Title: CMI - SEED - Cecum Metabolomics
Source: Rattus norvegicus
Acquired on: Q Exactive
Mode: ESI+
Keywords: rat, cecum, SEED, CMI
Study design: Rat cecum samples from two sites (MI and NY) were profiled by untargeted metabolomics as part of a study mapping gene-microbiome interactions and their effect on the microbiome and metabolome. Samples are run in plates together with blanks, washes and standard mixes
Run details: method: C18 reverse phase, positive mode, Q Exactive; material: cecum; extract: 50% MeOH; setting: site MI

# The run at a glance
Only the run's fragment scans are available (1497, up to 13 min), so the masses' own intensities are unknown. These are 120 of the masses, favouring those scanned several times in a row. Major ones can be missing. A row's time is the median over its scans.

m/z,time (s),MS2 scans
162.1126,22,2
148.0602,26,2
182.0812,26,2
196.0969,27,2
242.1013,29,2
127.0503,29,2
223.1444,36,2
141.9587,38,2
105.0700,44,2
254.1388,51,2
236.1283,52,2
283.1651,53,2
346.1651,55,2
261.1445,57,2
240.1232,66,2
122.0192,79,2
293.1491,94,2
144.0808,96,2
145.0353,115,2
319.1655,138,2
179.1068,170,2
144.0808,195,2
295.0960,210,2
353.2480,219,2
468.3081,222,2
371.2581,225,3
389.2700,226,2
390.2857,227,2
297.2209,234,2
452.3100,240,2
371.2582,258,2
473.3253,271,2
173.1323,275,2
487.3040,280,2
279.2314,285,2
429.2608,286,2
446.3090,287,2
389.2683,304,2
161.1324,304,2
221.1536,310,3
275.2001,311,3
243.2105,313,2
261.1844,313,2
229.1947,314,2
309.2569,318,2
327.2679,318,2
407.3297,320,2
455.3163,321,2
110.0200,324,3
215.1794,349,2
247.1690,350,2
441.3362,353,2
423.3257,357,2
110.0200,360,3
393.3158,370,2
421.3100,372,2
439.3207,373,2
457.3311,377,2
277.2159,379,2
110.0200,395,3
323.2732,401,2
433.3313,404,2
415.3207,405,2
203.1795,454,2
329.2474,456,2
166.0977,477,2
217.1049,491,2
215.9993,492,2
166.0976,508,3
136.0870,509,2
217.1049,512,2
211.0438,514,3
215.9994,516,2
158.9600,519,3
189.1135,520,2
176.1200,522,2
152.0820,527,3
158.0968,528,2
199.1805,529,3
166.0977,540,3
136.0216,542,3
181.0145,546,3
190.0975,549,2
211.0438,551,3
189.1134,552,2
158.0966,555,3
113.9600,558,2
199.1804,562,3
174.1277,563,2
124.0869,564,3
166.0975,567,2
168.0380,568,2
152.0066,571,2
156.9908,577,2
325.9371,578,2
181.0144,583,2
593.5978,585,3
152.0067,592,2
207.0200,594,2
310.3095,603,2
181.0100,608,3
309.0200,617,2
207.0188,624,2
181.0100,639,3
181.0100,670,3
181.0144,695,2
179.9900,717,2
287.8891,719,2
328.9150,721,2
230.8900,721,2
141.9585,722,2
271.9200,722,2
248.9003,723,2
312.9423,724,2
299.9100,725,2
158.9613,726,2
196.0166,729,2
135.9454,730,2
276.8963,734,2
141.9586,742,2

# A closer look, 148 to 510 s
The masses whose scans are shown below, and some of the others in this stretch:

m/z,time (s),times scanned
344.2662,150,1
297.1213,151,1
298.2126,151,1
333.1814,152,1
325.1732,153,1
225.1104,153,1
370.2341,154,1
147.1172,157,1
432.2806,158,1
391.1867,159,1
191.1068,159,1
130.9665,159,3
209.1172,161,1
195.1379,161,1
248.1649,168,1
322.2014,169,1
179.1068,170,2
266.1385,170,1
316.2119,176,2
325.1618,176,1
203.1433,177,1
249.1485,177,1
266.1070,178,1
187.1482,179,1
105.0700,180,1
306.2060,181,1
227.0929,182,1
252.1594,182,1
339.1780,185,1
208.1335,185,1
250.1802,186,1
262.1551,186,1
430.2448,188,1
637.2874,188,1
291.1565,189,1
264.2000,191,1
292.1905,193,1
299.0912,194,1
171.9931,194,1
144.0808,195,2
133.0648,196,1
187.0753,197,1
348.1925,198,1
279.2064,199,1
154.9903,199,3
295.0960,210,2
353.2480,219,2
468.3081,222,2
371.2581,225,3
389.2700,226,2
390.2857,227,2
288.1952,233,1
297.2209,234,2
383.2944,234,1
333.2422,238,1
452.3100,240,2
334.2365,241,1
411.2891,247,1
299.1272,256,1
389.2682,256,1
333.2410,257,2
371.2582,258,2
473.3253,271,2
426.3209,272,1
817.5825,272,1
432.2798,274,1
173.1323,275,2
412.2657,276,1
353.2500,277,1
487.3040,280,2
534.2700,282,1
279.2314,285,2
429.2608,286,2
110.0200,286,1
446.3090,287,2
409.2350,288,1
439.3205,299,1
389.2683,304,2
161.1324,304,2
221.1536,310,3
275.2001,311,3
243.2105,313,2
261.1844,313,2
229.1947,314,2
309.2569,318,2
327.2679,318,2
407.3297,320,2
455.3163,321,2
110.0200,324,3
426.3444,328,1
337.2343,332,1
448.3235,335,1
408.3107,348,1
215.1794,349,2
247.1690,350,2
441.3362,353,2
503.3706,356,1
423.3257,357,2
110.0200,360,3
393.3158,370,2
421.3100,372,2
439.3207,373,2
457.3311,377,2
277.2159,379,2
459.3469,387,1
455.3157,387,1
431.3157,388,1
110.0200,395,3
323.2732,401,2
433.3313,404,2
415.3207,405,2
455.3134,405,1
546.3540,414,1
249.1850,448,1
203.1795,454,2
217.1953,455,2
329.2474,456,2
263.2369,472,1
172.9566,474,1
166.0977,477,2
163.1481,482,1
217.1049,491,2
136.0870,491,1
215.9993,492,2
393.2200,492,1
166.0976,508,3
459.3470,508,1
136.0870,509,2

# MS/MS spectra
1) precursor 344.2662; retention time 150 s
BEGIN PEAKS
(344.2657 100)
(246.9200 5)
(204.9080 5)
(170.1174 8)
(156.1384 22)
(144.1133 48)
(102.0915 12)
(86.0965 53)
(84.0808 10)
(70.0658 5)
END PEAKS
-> Small ions: 156.1384 C9H18NO+, 144.1133 C6H14N3O+, 102.0915 C5H12NO+, 86.0965 C5H12N+, 84.0808 C5H10N+, 70.0658 C4H8N+. Possible markers: 86.0965 (leucine or isoleucine immonium), 84.0808 (lysine or pipecolate immonium). Tentative formulas, best first: C16H34N5O3+ 0.31. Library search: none.

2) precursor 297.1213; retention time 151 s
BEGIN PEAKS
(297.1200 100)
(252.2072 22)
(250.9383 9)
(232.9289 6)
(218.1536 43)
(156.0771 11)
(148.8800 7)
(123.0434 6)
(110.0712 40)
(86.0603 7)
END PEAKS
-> Ion formula C15H18N2NaO3+; adduct and structure open. Another ion of the same compound would help confirm this.

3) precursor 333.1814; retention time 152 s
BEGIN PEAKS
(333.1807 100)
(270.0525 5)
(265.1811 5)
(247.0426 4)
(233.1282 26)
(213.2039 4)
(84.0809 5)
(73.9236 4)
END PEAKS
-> Ion formula probably C18H25N2O4+. Estimated probability 0.71.
Fragment ions:
333.1807: C18H25N2O4+ precursor
233.1282: C13H17N2O2+ loss of C5H8O2
84.0809: C5H10N+

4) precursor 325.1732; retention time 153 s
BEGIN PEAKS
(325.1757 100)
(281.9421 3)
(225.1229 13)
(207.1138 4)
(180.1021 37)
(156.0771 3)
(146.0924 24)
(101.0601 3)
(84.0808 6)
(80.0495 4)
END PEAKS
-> Small ions: 146.0924 C5H12N3O2+, 101.0601 C5H9O2+, 84.0808 C5H10N+, 80.0495 C5H6N+. Possible markers: 84.0808 (lysine or pipecolate immonium). No confident formula. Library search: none.

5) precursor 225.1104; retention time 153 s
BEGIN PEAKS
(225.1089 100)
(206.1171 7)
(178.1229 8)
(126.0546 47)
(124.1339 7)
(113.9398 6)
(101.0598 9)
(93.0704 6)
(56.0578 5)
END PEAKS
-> Small ions: 101.0598 C5H9O2+. No confident formula. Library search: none.

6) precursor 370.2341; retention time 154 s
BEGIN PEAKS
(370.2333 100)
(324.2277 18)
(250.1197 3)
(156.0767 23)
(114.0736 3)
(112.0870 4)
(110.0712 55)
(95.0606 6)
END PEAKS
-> Ion formula probably C18H32N3O5+. Estimated probability 0.84. Likely class: Carboxylic acids and derivatives.
Fragment ions:
370.2333: C18H32N3O5+ precursor
324.2277: C17H30N3O3+ loss of CH2O2
156.0767: C6H10N3O2+
112.0870: C5H10N3+
110.0712: C5H8N3+
95.0606: C5H7N2+

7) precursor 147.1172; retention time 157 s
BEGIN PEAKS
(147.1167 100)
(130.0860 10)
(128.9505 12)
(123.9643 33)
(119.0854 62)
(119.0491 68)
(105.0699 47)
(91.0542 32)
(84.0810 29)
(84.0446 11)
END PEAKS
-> Mass differences fit C2H4 to 119.0854, C3H6 to 105.0699, C4H8 to 91.0542. Small ions: 119.0854 C9H11+, 105.0699 C8H9+, 91.0542 C7H7+. Possible markers: 91.0542 (benzyl or tropylium). No confident formula. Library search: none.

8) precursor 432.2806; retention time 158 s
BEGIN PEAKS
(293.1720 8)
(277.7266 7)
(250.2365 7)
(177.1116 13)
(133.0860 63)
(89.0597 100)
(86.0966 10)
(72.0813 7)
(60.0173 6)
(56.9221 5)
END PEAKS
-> Likely Nonaethylene glycol, OCCOCCOCCOCCOCCOCCOCCOCCOCCO (C18H38O10, [M+NH4]+). Estimated probability 0.84. Likely class: Organooxygen compounds.
Candidates for C18H38O10 [M+NH4]+, with the chance of each:
Nonaethylene glycol, OCCOCCOCCOCCOCCOCCOCCOCCOCCO: 0.84
other: 0.16
Fragment ions:
177.1116: C8H17O4+ (piece *CCOCCOCCOCCO)
133.0860: C6H13O3+ (piece *CCOCCOCCO)
89.0597: C4H9O2+ (piece *CCOCCO)

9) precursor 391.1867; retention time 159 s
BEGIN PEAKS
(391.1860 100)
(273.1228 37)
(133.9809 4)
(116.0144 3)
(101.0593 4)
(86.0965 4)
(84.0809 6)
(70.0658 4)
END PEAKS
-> Ion formula probably C20H27N2O6+. This scan alone may not settle the call. Estimated probability 0.71.
Fragment ions:
391.1860: C20H27N2O6+ precursor
273.1228: C15H17N2O3+ loss of C5H10O3
101.0593: C5H9O2+
86.0965: C5H12N+
84.0809: C5H10N+
70.0658: C4H8N+

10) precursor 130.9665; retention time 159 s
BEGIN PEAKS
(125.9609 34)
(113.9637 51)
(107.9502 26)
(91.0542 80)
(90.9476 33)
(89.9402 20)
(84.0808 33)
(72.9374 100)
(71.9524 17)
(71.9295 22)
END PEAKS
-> Likely inorganic or metal-containing ion. Estimated probability 0.80.

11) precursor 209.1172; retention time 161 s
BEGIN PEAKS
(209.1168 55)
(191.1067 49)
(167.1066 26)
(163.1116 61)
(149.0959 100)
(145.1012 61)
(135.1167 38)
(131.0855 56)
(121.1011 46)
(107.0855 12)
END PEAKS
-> [M+H-H2O]+ of C12H18O4; a weak lead is 12-hydroxyjasmonic acid, O=C(O)CC1CCC(=O)C1CC=CCCO or something close to it. Estimated probability 0.62.
Candidates for C12H18O4 [M+H-H2O]+, with the chance of each:
12-hydroxyjasmonic acid, O=C(O)CC1CCC(=O)C1CC=CCCO: 0.22
4'-hydroxyjasmonic acid, CC(O)C=CCC1C(=O)CCC1CC(=O)O: 0.06
other: 0.72
Fragment ions:
209.1168: C12H17O3+ precursor
191.1067: C12H15O2+ loss of H2O
167.1066: C10H15O2+ loss of C2H2O
163.1116: C11H15O+ loss of CH2O2
149.0959: C10H13O+ loss of C2H4O2
145.1012: C11H13+ loss of CH2O2 + H2O
135.1167: C10H15+ loss of C2H2O3
131.0855: C10H11+ loss of C2H6O3
121.1011: C9H13+ loss of C3H4O3
107.0855: C8H11+ loss of C4H6O3

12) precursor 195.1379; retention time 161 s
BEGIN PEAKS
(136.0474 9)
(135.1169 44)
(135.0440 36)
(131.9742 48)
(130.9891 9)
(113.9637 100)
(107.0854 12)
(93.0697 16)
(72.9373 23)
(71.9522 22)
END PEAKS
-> C12H19O2+; most likely C12H18O2 as [M+H]+. No structure assigned. Much of the strong signal is not assigned to this ion.

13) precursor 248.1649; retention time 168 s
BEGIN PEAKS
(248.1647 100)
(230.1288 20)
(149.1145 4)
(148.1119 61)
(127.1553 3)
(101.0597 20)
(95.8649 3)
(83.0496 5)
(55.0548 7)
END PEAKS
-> Ion formula C15H22NO2+; adduct and structure open. Estimated probability 1.00.
Fragment ions:
248.1647: C15H22NO2+ precursor
148.1119: C10H14N+ loss of C5H8O2
101.0597: C5H9O2+ loss of C10H13N
83.0496: C5H7O+ loss of C10H15NO
55.0548: C4H7+ loss of C11H15NO2

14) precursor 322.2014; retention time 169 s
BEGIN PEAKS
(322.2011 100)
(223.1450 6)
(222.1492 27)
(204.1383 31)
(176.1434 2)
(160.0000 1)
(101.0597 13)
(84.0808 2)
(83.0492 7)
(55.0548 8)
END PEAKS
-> Ion formula C18H28NO4+; adduct and structure open. Estimated probability 1.00.
Fragment ions:
322.2011: C18H28NO4+ precursor
222.1492: C13H20NO2+ loss of C5H8O2
204.1383: C13H18NO+ loss of C5H10O3
176.1434: C12H18N+ loss of C6H10O4
101.0597: C5H9O2+
84.0808: C5H10N+
83.0492: C5H7O+
55.0548: C4H7+

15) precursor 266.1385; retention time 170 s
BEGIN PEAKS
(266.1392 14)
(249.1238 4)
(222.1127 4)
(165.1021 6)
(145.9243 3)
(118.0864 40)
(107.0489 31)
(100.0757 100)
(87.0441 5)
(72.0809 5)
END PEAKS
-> Ion formula C14H20NO4+; adduct and structure open. Estimated probability 1.00.
Fragment ions:
266.1392: C14H20NO4+ precursor
222.1127: C12H16NO3+ loss of C2H4O
118.0864: C5H12NO2+ loss of C9H8O2
107.0489: C7H7O+ loss of C7H13NO3
100.0757: C5H10NO+ loss of C9H10O3
87.0441: C4H7O2+ loss of C10H13NO2
72.0809: C4H10N+ loss of C10H10O4

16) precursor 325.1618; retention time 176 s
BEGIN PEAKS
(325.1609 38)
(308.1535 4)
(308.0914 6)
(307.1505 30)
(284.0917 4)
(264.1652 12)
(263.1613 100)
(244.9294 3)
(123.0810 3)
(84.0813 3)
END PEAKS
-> C15H26NaO6+; most likely C15H26O6 as [M+Na]+. No structure assigned. Estimated probability 0.98.
Fragment ions:
325.1609: C15H26NaO6+ precursor
307.1505: C15H24NaO5+ loss of H2O
263.1613: C14H24NaO3+ loss of CH2O3

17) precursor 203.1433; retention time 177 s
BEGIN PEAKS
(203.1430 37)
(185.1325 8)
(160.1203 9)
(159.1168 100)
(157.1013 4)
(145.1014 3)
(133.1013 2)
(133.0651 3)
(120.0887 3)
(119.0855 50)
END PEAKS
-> Ion formula C14H19O+; adduct and structure open. Estimated probability 0.99.
Fragment ions:
203.1430: C14H19O+ precursor
185.1325: C14H17+ loss of H2O
159.1168: C12H15+ loss of C2H4O
119.0855: C9H11+ loss of C5H8O

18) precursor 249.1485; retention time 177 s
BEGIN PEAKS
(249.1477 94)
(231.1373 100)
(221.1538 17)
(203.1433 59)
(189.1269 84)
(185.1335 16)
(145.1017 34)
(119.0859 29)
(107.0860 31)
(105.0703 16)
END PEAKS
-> Ion formula C15H21O3+; adduct and structure open. Estimated probability 1.00.
Fragment ions:
249.1477: C15H21O3+ precursor
231.1373: C15H19O2+ loss of H2O
221.1538: C14H21O2+ loss of CO
203.1433: C14H19O+ loss of CH2O2
189.1269: C13H17O+ loss of C2H4O2
145.1017: C11H13+ loss of C4H8O3
119.0859: C9H11+ loss of C6H10O3
107.0860: C8H11+ loss of C7H10O3
105.0703: C8H9+ loss of C7H12O3

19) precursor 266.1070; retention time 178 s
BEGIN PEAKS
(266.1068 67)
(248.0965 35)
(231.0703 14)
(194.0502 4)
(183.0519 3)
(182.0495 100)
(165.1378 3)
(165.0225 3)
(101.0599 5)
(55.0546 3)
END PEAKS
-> Likely CSc1nc(NCC=C(C)CO)c2[nH]cnc2n1 (C11H15N5OS, [M+H]+). Estimated probability 0.80. Likely class: Imidazopyrimidines.
Candidates for C11H15N5OS [M+H]+, with the chance of each:
CSc1nc(NCC=C(C)CO)c2[nH]cnc2n1: 0.80
other: 0.20
Fragment ions:
266.1068: C11H16N5OS+ precursor
248.0965: C11H14N5S+ loss of H2O
231.0703: C11H11N4S+ loss of H2O + NH3
194.0502: C7H8N5S+ (piece *CNc1nc(SC)nc2nc[nH]c12)
182.0495: C6H8N5S+ (piece *Nc1nc(SC)nc2nc[nH]c12)

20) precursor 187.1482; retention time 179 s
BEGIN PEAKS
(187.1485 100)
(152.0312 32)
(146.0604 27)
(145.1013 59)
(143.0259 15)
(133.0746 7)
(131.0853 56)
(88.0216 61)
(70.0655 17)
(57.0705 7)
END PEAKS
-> Mass differences fit C3H6 to 145.1013, C4H8 to 131.0853. Small ions: 145.1013 C11H13+, 131.0853 C10H11+, 57.0705 C4H9+. No confident formula. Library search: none.

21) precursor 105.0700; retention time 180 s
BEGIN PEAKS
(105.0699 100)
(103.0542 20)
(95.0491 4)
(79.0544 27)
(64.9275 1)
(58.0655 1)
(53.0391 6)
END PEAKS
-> Ion formula C8H9+; adduct and structure open. Estimated probability 1.00.
Fragment ions:
105.0699: C8H9+ precursor
79.0544: C6H7+ loss of C2H2
53.0391: C4H5+ loss of C4H4

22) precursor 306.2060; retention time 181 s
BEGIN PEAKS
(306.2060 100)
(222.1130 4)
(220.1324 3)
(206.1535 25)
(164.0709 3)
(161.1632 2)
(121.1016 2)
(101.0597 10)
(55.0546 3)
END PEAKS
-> Ion formula C18H28NO3+; adduct and structure open. Estimated probability 0.97.
Fragment ions:
306.2060: C18H28NO3+ precursor
222.1130: C12H16NO3+ loss of C6H12
220.1324: C13H18NO2+ loss of C5H10O
206.1535: C13H20NO+ loss of C5H8O2
164.0709: C9H10NO2+ loss of C9H18O
121.1016: C9H13+ loss of C9H15NO3
101.0597: C5H9O2+
55.0546: C4H7+

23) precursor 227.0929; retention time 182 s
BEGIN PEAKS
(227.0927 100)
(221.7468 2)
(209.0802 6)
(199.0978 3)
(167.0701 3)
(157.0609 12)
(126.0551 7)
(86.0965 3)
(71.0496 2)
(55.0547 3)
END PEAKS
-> Mass differences fit CO to 199.0978. Small ions: 86.0965 C5H12N+, 71.0496 C4H7O+, 55.0547 C4H7+. Possible markers: 86.0965 (leucine or isoleucine immonium). No confident formula. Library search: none.

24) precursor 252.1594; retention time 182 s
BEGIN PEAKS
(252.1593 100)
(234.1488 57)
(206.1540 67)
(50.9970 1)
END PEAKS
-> C14H22NO3+; most likely C14H21NO3 as [M+H]+. No structure assigned. Estimated probability 0.83.
Candidates for C14H21NO3 [M+H]+, with the chance of each:
CCCC(Cc1ncc(C)c(OC)c1C)C(=O)O: 0.07
CCN1C(=O)C2C3CC4C(OC1(C(C)C)C42)C3O: 0.04
CCCCN1CCC2C=CCC(C(=O)O)C2C1=O: 0.04
other: 0.85
Fragment ions:
252.1593: C14H22NO3+ precursor
234.1488: C14H20NO2+ loss of H2O
206.1540: C13H20NO+ loss of CH2O2

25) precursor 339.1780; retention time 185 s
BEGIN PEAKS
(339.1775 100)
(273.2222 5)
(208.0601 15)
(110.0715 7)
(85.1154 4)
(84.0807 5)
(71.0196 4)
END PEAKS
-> Small ions: 110.0715 C5H8N3+, 84.0807 C5H10N+. Possible markers: 110.0715 (histidine immonium), 84.0807 (lysine or pipecolate immonium). Tentative formulas, best first: C14H23N6O4+ 0.12. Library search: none.

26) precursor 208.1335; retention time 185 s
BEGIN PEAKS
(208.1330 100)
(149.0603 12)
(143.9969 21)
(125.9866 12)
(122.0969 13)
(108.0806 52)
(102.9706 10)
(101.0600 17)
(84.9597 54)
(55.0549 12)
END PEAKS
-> Ion formula C12H18NO2+; adduct and structure open. This scan alone may not settle the call. Estimated probability 0.95.
Fragment ions:
208.1330: C12H18NO2+ precursor
149.0603: C9H9O2+ loss of C3H9N
122.0969: C8H12N+ loss of C4H6O2
108.0806: C7H10N+ loss of C5H8O2
101.0600: C5H9O2+ loss of C7H9N
55.0549: C4H7+ loss of C8H11NO2

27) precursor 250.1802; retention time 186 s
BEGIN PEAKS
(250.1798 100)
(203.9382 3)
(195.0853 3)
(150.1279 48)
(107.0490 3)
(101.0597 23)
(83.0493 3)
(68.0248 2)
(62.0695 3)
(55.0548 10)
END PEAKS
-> Ion formula C15H24NO2+; adduct and structure open. Estimated probability 1.00.
Fragment ions:
250.1798: C15H24NO2+ precursor
150.1279: C10H16N+ loss of C5H8O2
107.0490: C7H7O+ loss of C8H17NO
101.0597: C5H9O2+ loss of C10H15N
83.0493: C5H7O+ loss of C10H17NO
55.0548: C4H7+ loss of C11H17NO2

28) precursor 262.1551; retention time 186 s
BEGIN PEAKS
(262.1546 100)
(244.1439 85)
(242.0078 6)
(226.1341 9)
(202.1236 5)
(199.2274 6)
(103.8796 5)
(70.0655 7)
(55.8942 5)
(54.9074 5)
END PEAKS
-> Ion formula probably C14H20N3O2+. Estimated probability 0.84.
Fragment ions:
262.1546: C14H20N3O2+ precursor
244.1439: C14H18N3O+ loss of H2O
226.1341: C14H16N3+ loss of 2 H2O
202.1236: C13H16NO+ loss of CH4N2O
70.0655: C4H8N+ loss of C10H12N2O2

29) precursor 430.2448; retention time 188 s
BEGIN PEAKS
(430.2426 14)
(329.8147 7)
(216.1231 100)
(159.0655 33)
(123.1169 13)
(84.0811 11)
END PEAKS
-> [M+H]+ of C21H35NO8; best candidate, uncertain: COC(=O)CCC(=O)OCCN1C(C)(C)CC(OC(=O)CCC(=O)OC)CC1(C)C. This scan alone may not settle the call. Estimated probability 0.58.
Candidates for C21H35NO8 [M+H]+, with the chance of each:
COC(=O)CCC(=O)OCCN1C(C)(C)CC(OC(=O)CCC(=O)OC)CC1(C)C: 0.58
other: 0.42
Fragment ions:
430.2426: C21H36NO8+ precursor
216.1231: C10H18NO4+
159.0655: C7H11O4+
123.1169: C9H15+
84.0811: C5H10N+

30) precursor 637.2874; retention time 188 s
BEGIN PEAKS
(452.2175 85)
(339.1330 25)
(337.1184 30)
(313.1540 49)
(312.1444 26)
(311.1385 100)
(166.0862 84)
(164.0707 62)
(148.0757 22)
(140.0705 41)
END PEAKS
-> Ion formula probably C33H41N4O9+. This scan alone may not settle the call. Estimated probability 0.72.
Fragment ions:
452.2175: C25H30N3O5+ loss of C8H11NO4
339.1330: C19H19N2O4+
337.1184: C19H17N2O4+
313.1540: C18H21N2O3+
311.1385: C18H19N2O3+
166.0862: C9H12NO2+
164.0707: C9H10NO2+
148.0757: C9H10NO+
140.0705: C7H10NO2+

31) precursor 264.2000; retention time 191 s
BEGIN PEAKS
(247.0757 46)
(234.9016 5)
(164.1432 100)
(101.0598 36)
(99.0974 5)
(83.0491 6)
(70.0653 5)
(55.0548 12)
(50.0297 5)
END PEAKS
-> Small ions: 55.0548 C4H7+. No confident formula. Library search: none.

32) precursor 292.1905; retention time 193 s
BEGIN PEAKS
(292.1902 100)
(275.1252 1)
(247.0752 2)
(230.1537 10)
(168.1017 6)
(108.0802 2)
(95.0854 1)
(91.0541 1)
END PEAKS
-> C17H26NO3+; most likely C17H25NO3 as [M+H]+. No structure assigned. This scan alone may not settle the call. Estimated probability 0.89.
Fragment ions:
292.1902: C17H26NO3+ precursor
230.1537: C15H20NO+ loss of C2H6O2
168.1017: C9H14NO2+ loss of C8H12O
108.0802: C7H10N+ loss of C10H16O3
95.0854: C7H11+ loss of C10H15NO3
91.0541: C7H7+

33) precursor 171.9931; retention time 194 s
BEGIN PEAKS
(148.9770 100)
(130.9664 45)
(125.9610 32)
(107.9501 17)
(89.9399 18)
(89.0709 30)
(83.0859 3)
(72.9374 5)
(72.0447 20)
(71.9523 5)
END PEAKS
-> Likely inorganic or metal-containing ion. Estimated probability 0.80.

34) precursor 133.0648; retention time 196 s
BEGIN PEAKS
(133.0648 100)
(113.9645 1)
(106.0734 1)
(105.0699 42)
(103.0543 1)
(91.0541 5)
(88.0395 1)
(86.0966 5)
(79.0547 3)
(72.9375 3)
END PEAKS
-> Mass differences fit CO to 105.0699, C2H2O to 91.0541. Small ions: 105.0699 C8H9+, 91.0541 C7H7+, 86.0966 C5H12N+, 79.0547 C6H7+. No confident formula. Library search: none.

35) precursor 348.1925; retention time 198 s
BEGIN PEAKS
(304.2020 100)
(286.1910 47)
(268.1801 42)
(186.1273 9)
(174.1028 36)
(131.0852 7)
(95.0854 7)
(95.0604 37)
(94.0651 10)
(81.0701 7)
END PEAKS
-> Ion formula probably C18H26N3O4+. Another ion of the same compound would help confirm this. Estimated probability 0.54.
Fragment ions:
304.2020: C17H26N3O2+ loss of CO2
286.1910: C17H24N3O+ loss of CH2O3
268.1801: C17H22N3+ loss of CH4O4
186.1273: C13H16N+ loss of C5H10N2O4
174.1028: C10H12N3+ loss of C8H14O4
131.0852: C10H11+
95.0854: C7H11+
95.0604: C5H7N2+
94.0651: C6H8N+
81.0701: C6H9+

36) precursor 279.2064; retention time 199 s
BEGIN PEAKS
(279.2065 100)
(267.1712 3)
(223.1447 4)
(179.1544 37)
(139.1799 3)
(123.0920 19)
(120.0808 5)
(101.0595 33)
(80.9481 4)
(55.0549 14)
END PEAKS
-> Ion formula probably C16H27N2O2+. Estimated probability 0.87.
Fragment ions:
279.2065: C16H27N2O2+ precursor
223.1447: C12H19N2O2+ loss of C4H8
179.1544: C11H19N2+ loss of C5H8O2
123.0920: C7H11N2+ loss of C9H16O2
120.0808: C8H10N+ loss of C8H17NO2
101.0595: C5H9O2+ loss of C11H18N2
55.0549: C4H7+

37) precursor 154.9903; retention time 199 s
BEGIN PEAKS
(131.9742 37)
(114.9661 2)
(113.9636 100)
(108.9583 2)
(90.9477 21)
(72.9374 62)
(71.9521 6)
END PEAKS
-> Likely inorganic or metal-containing ion. Estimated probability 0.80.

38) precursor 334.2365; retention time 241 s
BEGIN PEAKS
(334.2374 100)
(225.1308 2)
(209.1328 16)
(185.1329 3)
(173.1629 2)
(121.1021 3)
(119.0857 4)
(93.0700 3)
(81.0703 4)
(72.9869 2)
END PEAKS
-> Small ions: 119.0857 C9H11+, 93.0700 C7H9+, 81.0703 C6H9+. Tentative formulas, best first: C20H32NO3+ 0.15. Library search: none.

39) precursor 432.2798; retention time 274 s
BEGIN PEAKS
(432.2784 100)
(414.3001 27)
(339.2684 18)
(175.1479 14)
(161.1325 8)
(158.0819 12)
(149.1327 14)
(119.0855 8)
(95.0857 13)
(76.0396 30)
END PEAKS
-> Ion formula probably C24H40NaO5+. The selected precursor is its M+1 isotope peak. Estimated probability 0.64.

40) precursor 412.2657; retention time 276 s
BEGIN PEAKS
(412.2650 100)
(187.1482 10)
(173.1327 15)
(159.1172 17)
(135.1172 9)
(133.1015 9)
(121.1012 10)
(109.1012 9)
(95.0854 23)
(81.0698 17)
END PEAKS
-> Small ions: 173.1327 C13H17+, 159.1172 C12H15+, 135.1172 C10H15+, 133.1015 C10H13+, 121.1012 C9H13+, 109.1012 C8H13+, 95.0854 C7H11+, 81.0698 C6H9+. No confident formula. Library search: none.

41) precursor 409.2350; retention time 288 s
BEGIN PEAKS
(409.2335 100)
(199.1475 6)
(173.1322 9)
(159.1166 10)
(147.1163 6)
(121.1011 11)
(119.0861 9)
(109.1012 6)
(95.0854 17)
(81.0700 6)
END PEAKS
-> C24H34NaO4+; most likely C24H34O4 as [M+Na]+. No structure assigned. Estimated probability 0.89. Likely class: Steroids and steroid derivatives.
Candidates for C24H34O4 [M+Na]+, with the chance of each:
Bufalin, CC12CCC(O)CC1CCC1C2CCC2(C)C(c3ccc(=O)oc3)CCC12O: 0.44
C=C1C=C(C2CCC3(O)C4CCC5CC(O)CCC5(C=O)C4CCC23C)CO1: 0.14
C=C(C=CC(=O)O)C1CCC2C3CCC4CC(=O)CCC4(C)C3CC(O)C12C: 0.06
Algestone acetonide, CC(=O)C12OC(C)(C)OC1CC1C3CCC4=CC(=O)CCC4(C)C3CCC12C: 0.06
C=C(C=CC(=O)O)C1CCC2C3C(O)CC4CC(=O)CCC4(C)C3CCC12C: 0.04
other: 0.26
Fragment ions:
409.2335: C24H34NaO4+ precursor
199.1475: C15H19+
173.1322: C13H17+
159.1166: C12H15+
147.1163: C11H15+
121.1011: C9H13+
119.0861: C9H11+
109.1012: C8H13+
95.0854: C7H11+
81.0700: C6H9+

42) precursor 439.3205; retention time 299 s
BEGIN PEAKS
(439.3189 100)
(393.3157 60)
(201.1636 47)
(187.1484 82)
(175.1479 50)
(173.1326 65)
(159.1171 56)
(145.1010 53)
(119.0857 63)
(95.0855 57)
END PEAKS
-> Ion formula probably C29H43O3+. Estimated probability 0.76.
Fragment ions:
439.3189: C29H43O3+ precursor
393.3157: C28H41O+ loss of CH2O2
201.1636: C15H21+
187.1484: C14H19+
175.1479: C13H19+
173.1326: C13H17+
159.1171: C12H15+
145.1010: C11H13+
119.0857: C9H11+
95.0855: C7H11+

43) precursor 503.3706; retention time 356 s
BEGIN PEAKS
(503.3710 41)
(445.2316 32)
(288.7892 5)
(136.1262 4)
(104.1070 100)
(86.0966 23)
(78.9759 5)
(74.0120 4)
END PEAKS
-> Small ions: 104.1070 C5H14NO+, 86.0966 C5H12N+. Possible markers: 104.1070 (choline), 86.0966 (leucine or isoleucine immonium). No confident formula. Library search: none.

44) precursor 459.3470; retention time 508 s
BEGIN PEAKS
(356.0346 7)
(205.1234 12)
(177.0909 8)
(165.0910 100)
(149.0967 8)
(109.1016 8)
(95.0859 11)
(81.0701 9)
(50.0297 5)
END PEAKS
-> C29H47O4+; most likely C29H46O4 as [M+H]+. No structure assigned. Estimated probability 0.83. Likely class: Prenol lipids.
Candidates for C29H46O4 [M+H]+, with the chance of each:
CC(=CCCC(C)CCCC(C)CCCC1(C)CCc2c(C)c(O)c(C)c(C)c2O1)C(=O)O (in silico): 0.09
Cc1c(C)c2c(c(C=O)c1O)CCC(C)(C(=O)CCC(C)CCCC(C)CCCC(C)C)O2: 0.07
Cc1c(C)c2c(c(C)c1OCCCCC(=O)O)CCC(C)(C=CCC(C)CCCC(C)C)O2: 0.04
other: 0.80
Fragment ions:
177.0909: C11H13O2+
165.0910: C10H13O2+
149.0967: C10H13O+
109.1016: C8H13+
95.0859: C7H11+
81.0701: C6H9+

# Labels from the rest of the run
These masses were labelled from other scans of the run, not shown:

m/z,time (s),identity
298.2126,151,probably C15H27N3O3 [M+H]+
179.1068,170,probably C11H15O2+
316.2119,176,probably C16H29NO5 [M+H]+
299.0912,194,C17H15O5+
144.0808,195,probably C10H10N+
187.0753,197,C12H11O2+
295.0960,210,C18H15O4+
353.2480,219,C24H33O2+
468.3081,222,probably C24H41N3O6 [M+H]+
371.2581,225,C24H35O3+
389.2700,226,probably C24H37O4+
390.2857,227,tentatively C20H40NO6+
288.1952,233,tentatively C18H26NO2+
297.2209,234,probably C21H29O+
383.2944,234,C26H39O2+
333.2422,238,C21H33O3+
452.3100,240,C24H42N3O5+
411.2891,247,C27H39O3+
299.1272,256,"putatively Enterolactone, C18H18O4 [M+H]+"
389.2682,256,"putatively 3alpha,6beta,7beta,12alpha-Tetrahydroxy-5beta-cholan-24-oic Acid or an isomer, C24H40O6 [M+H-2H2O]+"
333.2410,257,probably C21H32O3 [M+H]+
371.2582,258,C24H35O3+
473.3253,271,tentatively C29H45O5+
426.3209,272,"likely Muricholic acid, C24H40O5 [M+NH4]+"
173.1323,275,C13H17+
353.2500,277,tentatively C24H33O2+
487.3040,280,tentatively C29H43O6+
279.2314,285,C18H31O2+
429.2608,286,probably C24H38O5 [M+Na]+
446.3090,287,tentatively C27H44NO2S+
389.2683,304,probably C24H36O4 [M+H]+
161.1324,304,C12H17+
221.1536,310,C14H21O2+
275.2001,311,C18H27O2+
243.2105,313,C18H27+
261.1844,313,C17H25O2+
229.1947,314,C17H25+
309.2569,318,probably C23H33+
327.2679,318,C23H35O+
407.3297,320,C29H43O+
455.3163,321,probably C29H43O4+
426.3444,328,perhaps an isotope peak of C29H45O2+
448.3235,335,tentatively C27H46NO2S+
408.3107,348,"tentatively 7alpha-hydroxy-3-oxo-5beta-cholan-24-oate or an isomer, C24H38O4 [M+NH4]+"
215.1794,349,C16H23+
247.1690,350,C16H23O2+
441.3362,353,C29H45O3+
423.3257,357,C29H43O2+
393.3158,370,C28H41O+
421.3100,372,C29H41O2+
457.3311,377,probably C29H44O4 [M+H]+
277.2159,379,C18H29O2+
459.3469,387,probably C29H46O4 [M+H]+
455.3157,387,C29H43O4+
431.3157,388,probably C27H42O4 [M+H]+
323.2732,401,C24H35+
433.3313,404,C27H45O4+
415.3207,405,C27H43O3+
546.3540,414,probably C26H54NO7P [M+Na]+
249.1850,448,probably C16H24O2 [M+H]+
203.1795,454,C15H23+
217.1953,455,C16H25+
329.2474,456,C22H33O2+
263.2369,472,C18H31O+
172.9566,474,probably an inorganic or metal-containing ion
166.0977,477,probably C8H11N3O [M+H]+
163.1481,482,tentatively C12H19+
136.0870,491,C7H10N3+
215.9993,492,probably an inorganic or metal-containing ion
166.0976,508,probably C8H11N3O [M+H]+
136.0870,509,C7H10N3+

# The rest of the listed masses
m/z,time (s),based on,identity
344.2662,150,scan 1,unknown
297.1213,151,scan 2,probably C15H18N2NaO3+
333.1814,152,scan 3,tentatively C18H25N2O4+
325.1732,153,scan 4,unknown
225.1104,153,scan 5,unknown
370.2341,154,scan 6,tentatively C18H32N3O5+
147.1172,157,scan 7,unknown
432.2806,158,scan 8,"likely Nonaethylene glycol, C18H38O10 [M+NH4]+, usually a lab contaminant"
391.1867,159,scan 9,tentatively C20H27N2O6+
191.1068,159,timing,probably [M+H-2H2O]+ of the molecule that gives 209.1172 (tentatively 12-hydroxyjasmonic acid or an isomer)
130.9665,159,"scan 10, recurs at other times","probably an inorganic or metal-containing ion (perhaps background, or a peak's tail)"
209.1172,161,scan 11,"tentatively 12-hydroxyjasmonic acid or an isomer, C12H18O4 [M+H-H2O]+"
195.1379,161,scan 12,probably C12H18O2 [M+H]+ (the spectrum may be mixed)
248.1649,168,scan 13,C15H22NO2+
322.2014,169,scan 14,C18H28NO4+
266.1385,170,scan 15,C14H20NO4+
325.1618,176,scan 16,probably C15H26O6 [M+Na]+
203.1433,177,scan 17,C14H19O+
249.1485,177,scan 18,C15H21O3+
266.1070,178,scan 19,"likely CSc1nc(NCC=C(C)CO)c2[nH]cnc2n1, C11H15N5OS [M+H]+"
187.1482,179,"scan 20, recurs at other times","unknown (perhaps background, or a peak's tail)"
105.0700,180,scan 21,C8H9+
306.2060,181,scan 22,C18H28NO3+
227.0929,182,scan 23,unknown
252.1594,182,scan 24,probably C14H21NO3 [M+H]+
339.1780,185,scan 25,unknown
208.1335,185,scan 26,probably C12H18NO2+
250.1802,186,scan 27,C15H24NO2+
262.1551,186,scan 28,tentatively C14H20N3O2+
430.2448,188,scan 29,"tentatively COC(=O)CCC(=O)OCCN1C(C)(C)CC(OC(=O)CCC(=O)OC)CC1(C)C, C21H35NO8 [M+H]+, usually a lab contaminant"
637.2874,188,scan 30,tentatively C33H41N4O9+
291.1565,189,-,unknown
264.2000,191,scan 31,unknown
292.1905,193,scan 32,probably C17H25NO3 [M+H]+
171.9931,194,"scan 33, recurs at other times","probably an inorganic or metal-containing ion (perhaps background, or a peak's tail)"
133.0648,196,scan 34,unknown
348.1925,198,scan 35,tentatively C18H26N3O4+
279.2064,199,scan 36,tentatively C16H27N2O2+
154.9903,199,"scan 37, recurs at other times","probably an inorganic or metal-containing ion (perhaps background, or a peak's tail)"
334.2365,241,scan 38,unknown
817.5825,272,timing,probably [2M+H]+ of the molecule that gives 426.3209 (likely Muricholic acid)
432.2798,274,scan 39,perhaps an isotope peak of C24H40NaO5+
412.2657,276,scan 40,unknown
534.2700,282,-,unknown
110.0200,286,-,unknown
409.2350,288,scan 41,probably C24H34O4 [M+Na]+
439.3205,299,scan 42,tentatively C29H43O3+
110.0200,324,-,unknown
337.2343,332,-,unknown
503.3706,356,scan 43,unknown
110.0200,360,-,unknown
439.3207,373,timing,probably [M+H-H2O]+ of the molecule that gives 457.3311 (C29H44O4)
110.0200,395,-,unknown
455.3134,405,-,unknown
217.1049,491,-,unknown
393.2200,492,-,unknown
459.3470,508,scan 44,probably C29H46O4 [M+H]+

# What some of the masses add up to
- At 161 s, 2 masses probably come from one molecule, tentatively 12-hydroxyjasmonic acid or an isomer (C12H18O4): 209.1172 [M+H-H2O]+ and 191.1068 [M+H-2H2O]+.
- At 272 s, 2 masses probably come from one molecule, likely Muricholic acid (C24H40O5): 426.3209 [M+NH4]+ and 817.5825 [2M+H]+.
- At 377 s, 2 masses probably come from one molecule, C29H44O4: 457.3311 [M+H]+ and 439.3207 [M+H-H2O]+.